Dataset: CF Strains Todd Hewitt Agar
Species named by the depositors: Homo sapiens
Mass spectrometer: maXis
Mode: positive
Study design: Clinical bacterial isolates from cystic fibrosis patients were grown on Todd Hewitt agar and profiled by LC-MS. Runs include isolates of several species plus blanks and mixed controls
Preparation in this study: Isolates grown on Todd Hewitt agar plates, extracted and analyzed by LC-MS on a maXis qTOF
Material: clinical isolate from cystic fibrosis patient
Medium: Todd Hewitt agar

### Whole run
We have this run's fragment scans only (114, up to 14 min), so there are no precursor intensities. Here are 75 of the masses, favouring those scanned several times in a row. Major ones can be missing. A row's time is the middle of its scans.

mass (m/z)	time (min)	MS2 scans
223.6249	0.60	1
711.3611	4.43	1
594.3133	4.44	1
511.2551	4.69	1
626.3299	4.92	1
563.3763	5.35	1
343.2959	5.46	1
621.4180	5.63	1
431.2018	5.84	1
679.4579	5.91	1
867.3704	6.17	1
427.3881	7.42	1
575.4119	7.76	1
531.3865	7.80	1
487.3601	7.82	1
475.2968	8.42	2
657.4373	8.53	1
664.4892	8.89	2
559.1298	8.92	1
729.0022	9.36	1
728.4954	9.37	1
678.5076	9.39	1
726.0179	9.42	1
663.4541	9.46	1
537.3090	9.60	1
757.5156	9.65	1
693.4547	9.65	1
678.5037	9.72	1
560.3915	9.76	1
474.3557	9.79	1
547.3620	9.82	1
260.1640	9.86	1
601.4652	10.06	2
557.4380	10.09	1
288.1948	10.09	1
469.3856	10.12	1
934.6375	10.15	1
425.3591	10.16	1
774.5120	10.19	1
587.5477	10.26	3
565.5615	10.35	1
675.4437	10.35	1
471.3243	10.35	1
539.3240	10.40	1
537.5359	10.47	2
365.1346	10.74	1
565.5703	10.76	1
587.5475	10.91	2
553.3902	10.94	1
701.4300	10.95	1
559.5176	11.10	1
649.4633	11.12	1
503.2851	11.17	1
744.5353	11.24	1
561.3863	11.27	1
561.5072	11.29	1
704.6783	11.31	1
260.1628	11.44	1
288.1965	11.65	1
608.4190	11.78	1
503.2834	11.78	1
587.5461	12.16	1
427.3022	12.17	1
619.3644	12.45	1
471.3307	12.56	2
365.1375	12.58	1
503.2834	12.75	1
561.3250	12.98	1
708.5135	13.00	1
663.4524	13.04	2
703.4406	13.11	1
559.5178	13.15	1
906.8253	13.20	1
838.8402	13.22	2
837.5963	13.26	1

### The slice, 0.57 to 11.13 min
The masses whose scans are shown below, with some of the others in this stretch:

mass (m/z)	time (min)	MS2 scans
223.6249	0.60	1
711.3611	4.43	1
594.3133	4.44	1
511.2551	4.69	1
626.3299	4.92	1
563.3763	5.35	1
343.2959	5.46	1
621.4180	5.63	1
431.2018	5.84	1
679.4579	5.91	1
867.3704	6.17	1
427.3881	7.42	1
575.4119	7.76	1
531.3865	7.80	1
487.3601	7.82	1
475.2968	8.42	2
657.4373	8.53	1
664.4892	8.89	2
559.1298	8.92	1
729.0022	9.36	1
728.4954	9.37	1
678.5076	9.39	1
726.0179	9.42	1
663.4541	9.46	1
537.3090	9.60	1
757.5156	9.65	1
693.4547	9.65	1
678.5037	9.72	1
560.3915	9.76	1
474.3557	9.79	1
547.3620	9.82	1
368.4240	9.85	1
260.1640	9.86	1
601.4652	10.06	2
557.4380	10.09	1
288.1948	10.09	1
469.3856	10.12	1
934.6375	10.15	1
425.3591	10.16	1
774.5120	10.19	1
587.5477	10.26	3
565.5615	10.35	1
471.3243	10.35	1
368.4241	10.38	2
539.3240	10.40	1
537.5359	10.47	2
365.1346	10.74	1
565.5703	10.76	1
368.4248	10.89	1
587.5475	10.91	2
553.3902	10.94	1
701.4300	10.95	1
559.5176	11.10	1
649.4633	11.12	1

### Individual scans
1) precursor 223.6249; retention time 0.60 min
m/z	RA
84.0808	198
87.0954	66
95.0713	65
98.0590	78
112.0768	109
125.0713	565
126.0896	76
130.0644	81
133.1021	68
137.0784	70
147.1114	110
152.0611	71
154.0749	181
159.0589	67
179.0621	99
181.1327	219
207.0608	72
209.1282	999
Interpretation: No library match. Formula: undetermined.

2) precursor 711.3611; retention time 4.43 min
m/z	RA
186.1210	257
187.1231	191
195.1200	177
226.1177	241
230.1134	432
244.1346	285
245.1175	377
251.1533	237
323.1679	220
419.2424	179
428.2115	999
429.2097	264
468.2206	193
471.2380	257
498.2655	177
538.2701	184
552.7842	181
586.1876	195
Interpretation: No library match. Formula: undetermined.

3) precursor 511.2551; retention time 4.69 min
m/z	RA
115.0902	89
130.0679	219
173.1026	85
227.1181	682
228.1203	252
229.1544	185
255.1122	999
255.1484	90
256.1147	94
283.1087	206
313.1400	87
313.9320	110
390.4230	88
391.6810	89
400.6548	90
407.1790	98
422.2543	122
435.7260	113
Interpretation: Ion C27H35N4O6+, likely [M+H]+ of C27H34N4O6; structure open. This scan alone may not settle the call.
Peaks: 173.1026 = C6H13N4O2+; 227.1181 = C14H15N2O+; 229.1544 = C11H21N2O3+; 255.1122 = C15H15N2O2+; 255.1484 = C16H19N2O+; 283.1087 = C16H15N2O3+

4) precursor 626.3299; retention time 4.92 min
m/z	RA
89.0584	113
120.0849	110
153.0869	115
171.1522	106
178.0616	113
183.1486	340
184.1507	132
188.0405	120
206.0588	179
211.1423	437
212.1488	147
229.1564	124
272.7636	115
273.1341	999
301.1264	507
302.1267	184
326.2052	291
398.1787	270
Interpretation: Ion C31H44N7O7+, likely [M+H]+ of C31H43N7O7; structure open. This scan alone may not settle the call.
Peaks: 183.1486 = C10H19N2O+; 206.0588 = C14H8NO+; 212.1488 = C9H18N5O+; 302.1267 = C19H16N3O+

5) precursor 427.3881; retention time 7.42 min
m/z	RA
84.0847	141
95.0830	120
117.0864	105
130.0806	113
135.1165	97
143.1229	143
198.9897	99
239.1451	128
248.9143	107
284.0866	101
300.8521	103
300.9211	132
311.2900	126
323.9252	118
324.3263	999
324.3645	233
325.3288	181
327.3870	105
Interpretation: Ion formula C25H51N2O3+; adduct and structure open. This scan alone may not settle the call. Much of the strong signal is not assigned to this ion.

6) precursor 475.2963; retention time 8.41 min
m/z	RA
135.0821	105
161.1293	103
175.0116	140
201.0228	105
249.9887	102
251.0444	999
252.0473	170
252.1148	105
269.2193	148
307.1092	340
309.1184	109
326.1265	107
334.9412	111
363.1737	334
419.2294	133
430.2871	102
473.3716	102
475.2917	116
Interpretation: Ion C28H44O4P+, likely [M+H]+ of C28H43O4P; structure open. Likely class: Organic phosphoric acids and derivatives.
Peaks: 251.0444 = C12H12O4P+; 307.1092 = C16H20O4P+; 363.1737 = C20H28O4P+; 475.2917 = precursor
Possible structures for C28H43O4P [M+H]+ (probability): CC(C)(C)CC(C)(C)c1ccc(OP(=O)(O)Oc2ccc(C(C)(C)CC(C)(C)C)cc2)cc1 (21%); bis(4-tert-butylphenyl) 2-ethylhexyl phosphate, CCCCC(CC)COP(=O)(Oc1ccc(C(C)(C)C)cc1)Oc1ccc(C(C)(C)C)cc1 (11%); bis(2,4-ditert-butylphenyl) hydrogen phosphate, CC(C)(C)c1ccc(OP(=O)(O)Oc2ccc(C(C)(C)C)cc2C(C)(C)C)c(C(C)(C)C)c1 (5%); bis(4-octylphenyl) hydrogen phosphate, CCCCCCCCc1ccc(OP(=O)(O)Oc2ccc(CCCCCCCC)cc2)cc1 (4%); none of these (59%)

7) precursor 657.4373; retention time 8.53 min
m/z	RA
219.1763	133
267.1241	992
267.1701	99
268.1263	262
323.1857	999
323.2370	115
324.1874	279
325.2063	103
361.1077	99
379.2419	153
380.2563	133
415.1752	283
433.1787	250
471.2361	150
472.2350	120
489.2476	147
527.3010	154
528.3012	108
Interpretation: Tentative composition C39H61O8+. This scan alone may not settle the call.

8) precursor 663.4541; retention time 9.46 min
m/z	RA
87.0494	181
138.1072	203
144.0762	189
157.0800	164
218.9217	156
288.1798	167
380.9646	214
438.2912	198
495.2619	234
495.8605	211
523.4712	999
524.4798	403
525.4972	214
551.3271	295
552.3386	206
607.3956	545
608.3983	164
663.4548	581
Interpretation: Ion formula C42H64O4P+; adduct and structure open. This scan alone may not settle the call. Much of the strong signal is not assigned to this ion.

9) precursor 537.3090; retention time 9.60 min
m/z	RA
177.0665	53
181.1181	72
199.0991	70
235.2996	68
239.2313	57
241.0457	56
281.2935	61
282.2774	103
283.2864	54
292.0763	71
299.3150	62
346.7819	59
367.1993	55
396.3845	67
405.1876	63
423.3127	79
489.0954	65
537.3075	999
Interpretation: Tentative composition C31H47NaO4P+. Another ion of the same compound would help confirm this.

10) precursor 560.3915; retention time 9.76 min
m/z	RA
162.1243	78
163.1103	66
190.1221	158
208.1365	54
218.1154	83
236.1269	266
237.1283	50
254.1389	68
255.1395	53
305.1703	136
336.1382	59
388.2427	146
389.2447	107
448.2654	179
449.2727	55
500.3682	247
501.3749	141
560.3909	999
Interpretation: Ion C31H55NNaO6+, likely [M+Na]+ of C31H55NO6; structure open. This scan alone may not settle the call.
Peaks: 162.1243 = C9H17NNa+; 163.1103 = C11H15O+; 190.1221 = C12H16NO+; 254.1389 = C13H20NO4+; 305.1703 = C16H26NaO4+; 336.1382 = C15H23NNaO6+; 388.2427 = C21H35NNaO4+; 448.2654 = C23H39NNaO6+; 500.3682 = C29H51NNaO4+ (loss of C2H4O2); 560.3909 = precursor

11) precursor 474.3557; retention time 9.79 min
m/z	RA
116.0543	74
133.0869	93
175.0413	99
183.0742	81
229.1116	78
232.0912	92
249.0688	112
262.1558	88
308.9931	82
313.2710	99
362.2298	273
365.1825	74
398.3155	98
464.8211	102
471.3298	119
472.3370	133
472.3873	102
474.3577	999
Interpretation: Tentative composition C29H48NO4+. This scan alone may not settle the call.

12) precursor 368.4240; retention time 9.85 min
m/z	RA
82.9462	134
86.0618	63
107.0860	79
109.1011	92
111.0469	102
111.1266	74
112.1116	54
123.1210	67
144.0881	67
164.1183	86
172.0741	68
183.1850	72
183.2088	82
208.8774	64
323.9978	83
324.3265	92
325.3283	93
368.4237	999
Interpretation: Tentative composition C25H54N+. This scan alone may not settle the call.

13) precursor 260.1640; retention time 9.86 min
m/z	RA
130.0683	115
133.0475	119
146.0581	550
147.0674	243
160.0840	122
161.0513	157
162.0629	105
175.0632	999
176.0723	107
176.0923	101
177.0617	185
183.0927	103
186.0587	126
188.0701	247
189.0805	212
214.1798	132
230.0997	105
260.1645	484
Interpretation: Likely 2-heptyl-3-hydroxy-4(1H)-Quinolone, CCCCCCCc1nc2ccccc2c(O)c1O or a close isomer (C16H21NO2, [M+H]+).

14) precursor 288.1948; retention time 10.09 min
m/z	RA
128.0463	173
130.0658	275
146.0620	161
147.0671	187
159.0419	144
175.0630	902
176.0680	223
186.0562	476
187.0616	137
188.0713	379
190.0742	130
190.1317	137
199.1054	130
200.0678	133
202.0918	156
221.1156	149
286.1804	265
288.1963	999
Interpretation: Ion formula C18H26NO2+; adduct and structure open.

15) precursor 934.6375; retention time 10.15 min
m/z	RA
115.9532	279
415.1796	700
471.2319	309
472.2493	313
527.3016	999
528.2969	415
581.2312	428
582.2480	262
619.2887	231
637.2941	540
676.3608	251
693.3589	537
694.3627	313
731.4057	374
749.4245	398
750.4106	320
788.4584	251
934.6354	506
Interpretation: Tentative composition C56H88NO10+. Another ion of the same compound would help confirm this.
Peaks: 471.2319 = C34H31O2+; 528.2969 = C30H42NO7+; 581.2312 = C32H37O10+; 637.2941 = C36H45O10+; 693.3589 = C40H53O10+; 749.4245 = C44H61O10+; 934.6354 = precursor

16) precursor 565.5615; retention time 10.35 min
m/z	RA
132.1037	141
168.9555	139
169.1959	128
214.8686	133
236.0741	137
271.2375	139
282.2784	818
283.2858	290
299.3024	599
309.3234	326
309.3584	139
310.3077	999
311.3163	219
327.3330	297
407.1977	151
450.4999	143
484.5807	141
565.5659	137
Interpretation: Tentatively N-[2-(hexadecanoylamino)ethyl]octadecanamide, CCCCCCCCCCCCCCCCCC(=O)NCCNC(=O)CCCCCCCCCCCCCCC or a related isomer (C36H72N2O2, [M+H]+). This scan alone may not settle the call.
Peaks: 169.1959 = C12H25+; 271.2375 = C15H31N2O2+; 282.2784 = C18H36NO+; 299.3024 = C18H39N2O+; 309.3234 = C20H41N2+; 310.3077 = C20H40NO+; 450.4999 = C31H64N+; 565.5659 = precursor

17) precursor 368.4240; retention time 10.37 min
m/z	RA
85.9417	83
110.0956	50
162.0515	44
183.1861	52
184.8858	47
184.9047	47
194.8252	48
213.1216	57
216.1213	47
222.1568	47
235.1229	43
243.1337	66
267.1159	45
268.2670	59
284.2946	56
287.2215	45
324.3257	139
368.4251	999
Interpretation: Ion formula C25H54N+; adduct and structure open. This scan alone may not settle the call.

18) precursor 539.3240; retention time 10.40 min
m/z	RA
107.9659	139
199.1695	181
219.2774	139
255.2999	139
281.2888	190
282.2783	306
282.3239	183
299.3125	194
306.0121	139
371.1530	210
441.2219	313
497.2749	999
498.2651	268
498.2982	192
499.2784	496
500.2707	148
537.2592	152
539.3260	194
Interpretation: Ion formula C31H49NaO4P+; adduct and structure open. Another ion of the same compound would help confirm this. Much of the strong signal is not assigned to this ion.

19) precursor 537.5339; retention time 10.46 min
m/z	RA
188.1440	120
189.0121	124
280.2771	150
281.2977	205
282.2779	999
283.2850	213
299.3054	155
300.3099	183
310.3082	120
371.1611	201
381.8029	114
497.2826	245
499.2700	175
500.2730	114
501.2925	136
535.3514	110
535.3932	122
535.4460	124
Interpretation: Tentative composition C34H69N2O2+. This scan alone may not settle the call. Much of the strong signal is not assigned to this ion.

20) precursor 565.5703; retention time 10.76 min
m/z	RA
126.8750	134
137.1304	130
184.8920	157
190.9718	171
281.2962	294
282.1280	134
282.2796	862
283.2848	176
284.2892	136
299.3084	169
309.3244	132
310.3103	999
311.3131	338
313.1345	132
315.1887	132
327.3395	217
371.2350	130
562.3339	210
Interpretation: Ion formula C36H73N2O2+; adduct and structure open. This scan alone may not settle the call. Much of the strong signal is not assigned to this ion.

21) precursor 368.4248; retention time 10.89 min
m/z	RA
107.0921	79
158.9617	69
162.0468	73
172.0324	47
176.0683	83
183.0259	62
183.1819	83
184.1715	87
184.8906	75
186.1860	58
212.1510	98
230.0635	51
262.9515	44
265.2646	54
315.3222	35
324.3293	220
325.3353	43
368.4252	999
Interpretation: Tentative composition C25H54N+. This scan alone may not settle the call.

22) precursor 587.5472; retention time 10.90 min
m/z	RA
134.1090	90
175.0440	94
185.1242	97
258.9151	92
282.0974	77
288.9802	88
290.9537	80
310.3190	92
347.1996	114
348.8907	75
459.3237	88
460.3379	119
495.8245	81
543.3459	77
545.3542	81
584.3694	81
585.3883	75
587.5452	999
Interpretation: Tentative composition C36H72N2NaO2+. Another ion of the same compound would help confirm this.

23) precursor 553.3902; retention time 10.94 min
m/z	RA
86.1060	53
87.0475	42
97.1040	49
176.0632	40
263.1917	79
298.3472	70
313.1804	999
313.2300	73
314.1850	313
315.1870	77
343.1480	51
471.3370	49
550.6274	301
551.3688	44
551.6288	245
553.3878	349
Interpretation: Tentatively vitamin e succinate, Cc1c(C)c2c(c(C)c1OC(=O)CCC(=O)O)CCC(C)(CCCC(C)CCCC(C)CCCC(C)C)O2 or a related isomer (C33H54O5, [M+Na]+). This scan alone may not settle the call.
Peaks: 313.1804 = C20H25O3+; 343.1480 = C18H24NaO5+; 553.3878 = precursor

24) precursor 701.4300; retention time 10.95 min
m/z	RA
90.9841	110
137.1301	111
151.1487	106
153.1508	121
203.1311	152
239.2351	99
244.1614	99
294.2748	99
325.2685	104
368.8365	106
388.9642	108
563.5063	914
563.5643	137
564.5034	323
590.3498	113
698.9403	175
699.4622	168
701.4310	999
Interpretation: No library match. Formula: undetermined. Low-mass fragments fit 151.1487 C11H19+.

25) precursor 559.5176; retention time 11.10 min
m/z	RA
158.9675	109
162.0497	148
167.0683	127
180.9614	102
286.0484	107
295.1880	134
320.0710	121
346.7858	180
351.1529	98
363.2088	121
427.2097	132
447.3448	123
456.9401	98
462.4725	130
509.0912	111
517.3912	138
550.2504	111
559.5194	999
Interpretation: Tentative composition C34H68N2NaO2+. Another ion of the same compound would help confirm this.

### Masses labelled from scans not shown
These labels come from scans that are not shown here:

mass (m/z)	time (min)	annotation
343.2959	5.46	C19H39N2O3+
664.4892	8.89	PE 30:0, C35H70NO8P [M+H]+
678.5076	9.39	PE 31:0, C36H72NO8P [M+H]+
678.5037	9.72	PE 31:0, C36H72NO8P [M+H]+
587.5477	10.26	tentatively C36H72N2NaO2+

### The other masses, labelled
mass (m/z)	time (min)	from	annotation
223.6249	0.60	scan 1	unknown
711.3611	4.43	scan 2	unknown
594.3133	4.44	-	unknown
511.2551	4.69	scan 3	probably C27H34N4O6 [M+H]+
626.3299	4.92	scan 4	probably C31H43N7O7 [M+H]+
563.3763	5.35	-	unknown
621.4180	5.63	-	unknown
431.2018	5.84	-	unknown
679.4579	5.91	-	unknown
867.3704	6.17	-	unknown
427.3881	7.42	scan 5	probably C25H51N2O3+ (the spectrum may be mixed)
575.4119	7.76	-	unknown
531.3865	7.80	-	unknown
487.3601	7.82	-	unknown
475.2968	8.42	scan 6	probably C28H43O4P [M+H]+
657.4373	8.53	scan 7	tentatively C39H61O8+
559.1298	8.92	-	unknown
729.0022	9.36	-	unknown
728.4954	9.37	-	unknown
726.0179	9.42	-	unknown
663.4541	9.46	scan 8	probably C42H64O4P+ (the spectrum may be mixed)
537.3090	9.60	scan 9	tentatively C31H47NaO4P+
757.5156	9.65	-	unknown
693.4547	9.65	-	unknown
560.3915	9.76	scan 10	probably C31H55NO6 [M+Na]+
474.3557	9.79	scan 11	tentatively C29H48NO4+
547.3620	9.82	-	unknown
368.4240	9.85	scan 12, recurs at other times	tentatively C25H54N+ (perhaps background, or a peak's tail)
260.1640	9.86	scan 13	likely 2-heptyl-3-hydroxy-4(1H)-Quinolone or an isomer, C16H21NO2 [M+H]+
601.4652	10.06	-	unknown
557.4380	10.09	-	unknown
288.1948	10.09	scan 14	probably C18H26NO2+
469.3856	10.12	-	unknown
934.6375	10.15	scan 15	tentatively C56H88NO10+
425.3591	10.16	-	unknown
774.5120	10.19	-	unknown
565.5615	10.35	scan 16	tentatively N-[2-(hexadecanoylamino)ethyl]octadecanamide or an isomer, C36H72N2O2 [M+H]+, usually a lab contaminant
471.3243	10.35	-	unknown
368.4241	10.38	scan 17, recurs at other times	probably C25H54N+ (perhaps background, or a peak's tail)
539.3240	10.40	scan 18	probably C31H49NaO4P+ (the spectrum may be mixed)
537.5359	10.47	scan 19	tentatively C34H69N2O2+ (the spectrum may be mixed)
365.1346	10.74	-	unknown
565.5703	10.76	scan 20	probably C36H73N2O2+ (the spectrum may be mixed)
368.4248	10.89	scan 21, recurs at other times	tentatively C25H54N+ (perhaps background, or a peak's tail)
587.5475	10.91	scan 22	tentatively C36H72N2NaO2+
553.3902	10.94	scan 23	tentatively vitamin e succinate or an isomer, C33H54O5 [M+Na]+
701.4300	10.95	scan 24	unknown
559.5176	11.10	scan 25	tentatively C34H68N2NaO2+
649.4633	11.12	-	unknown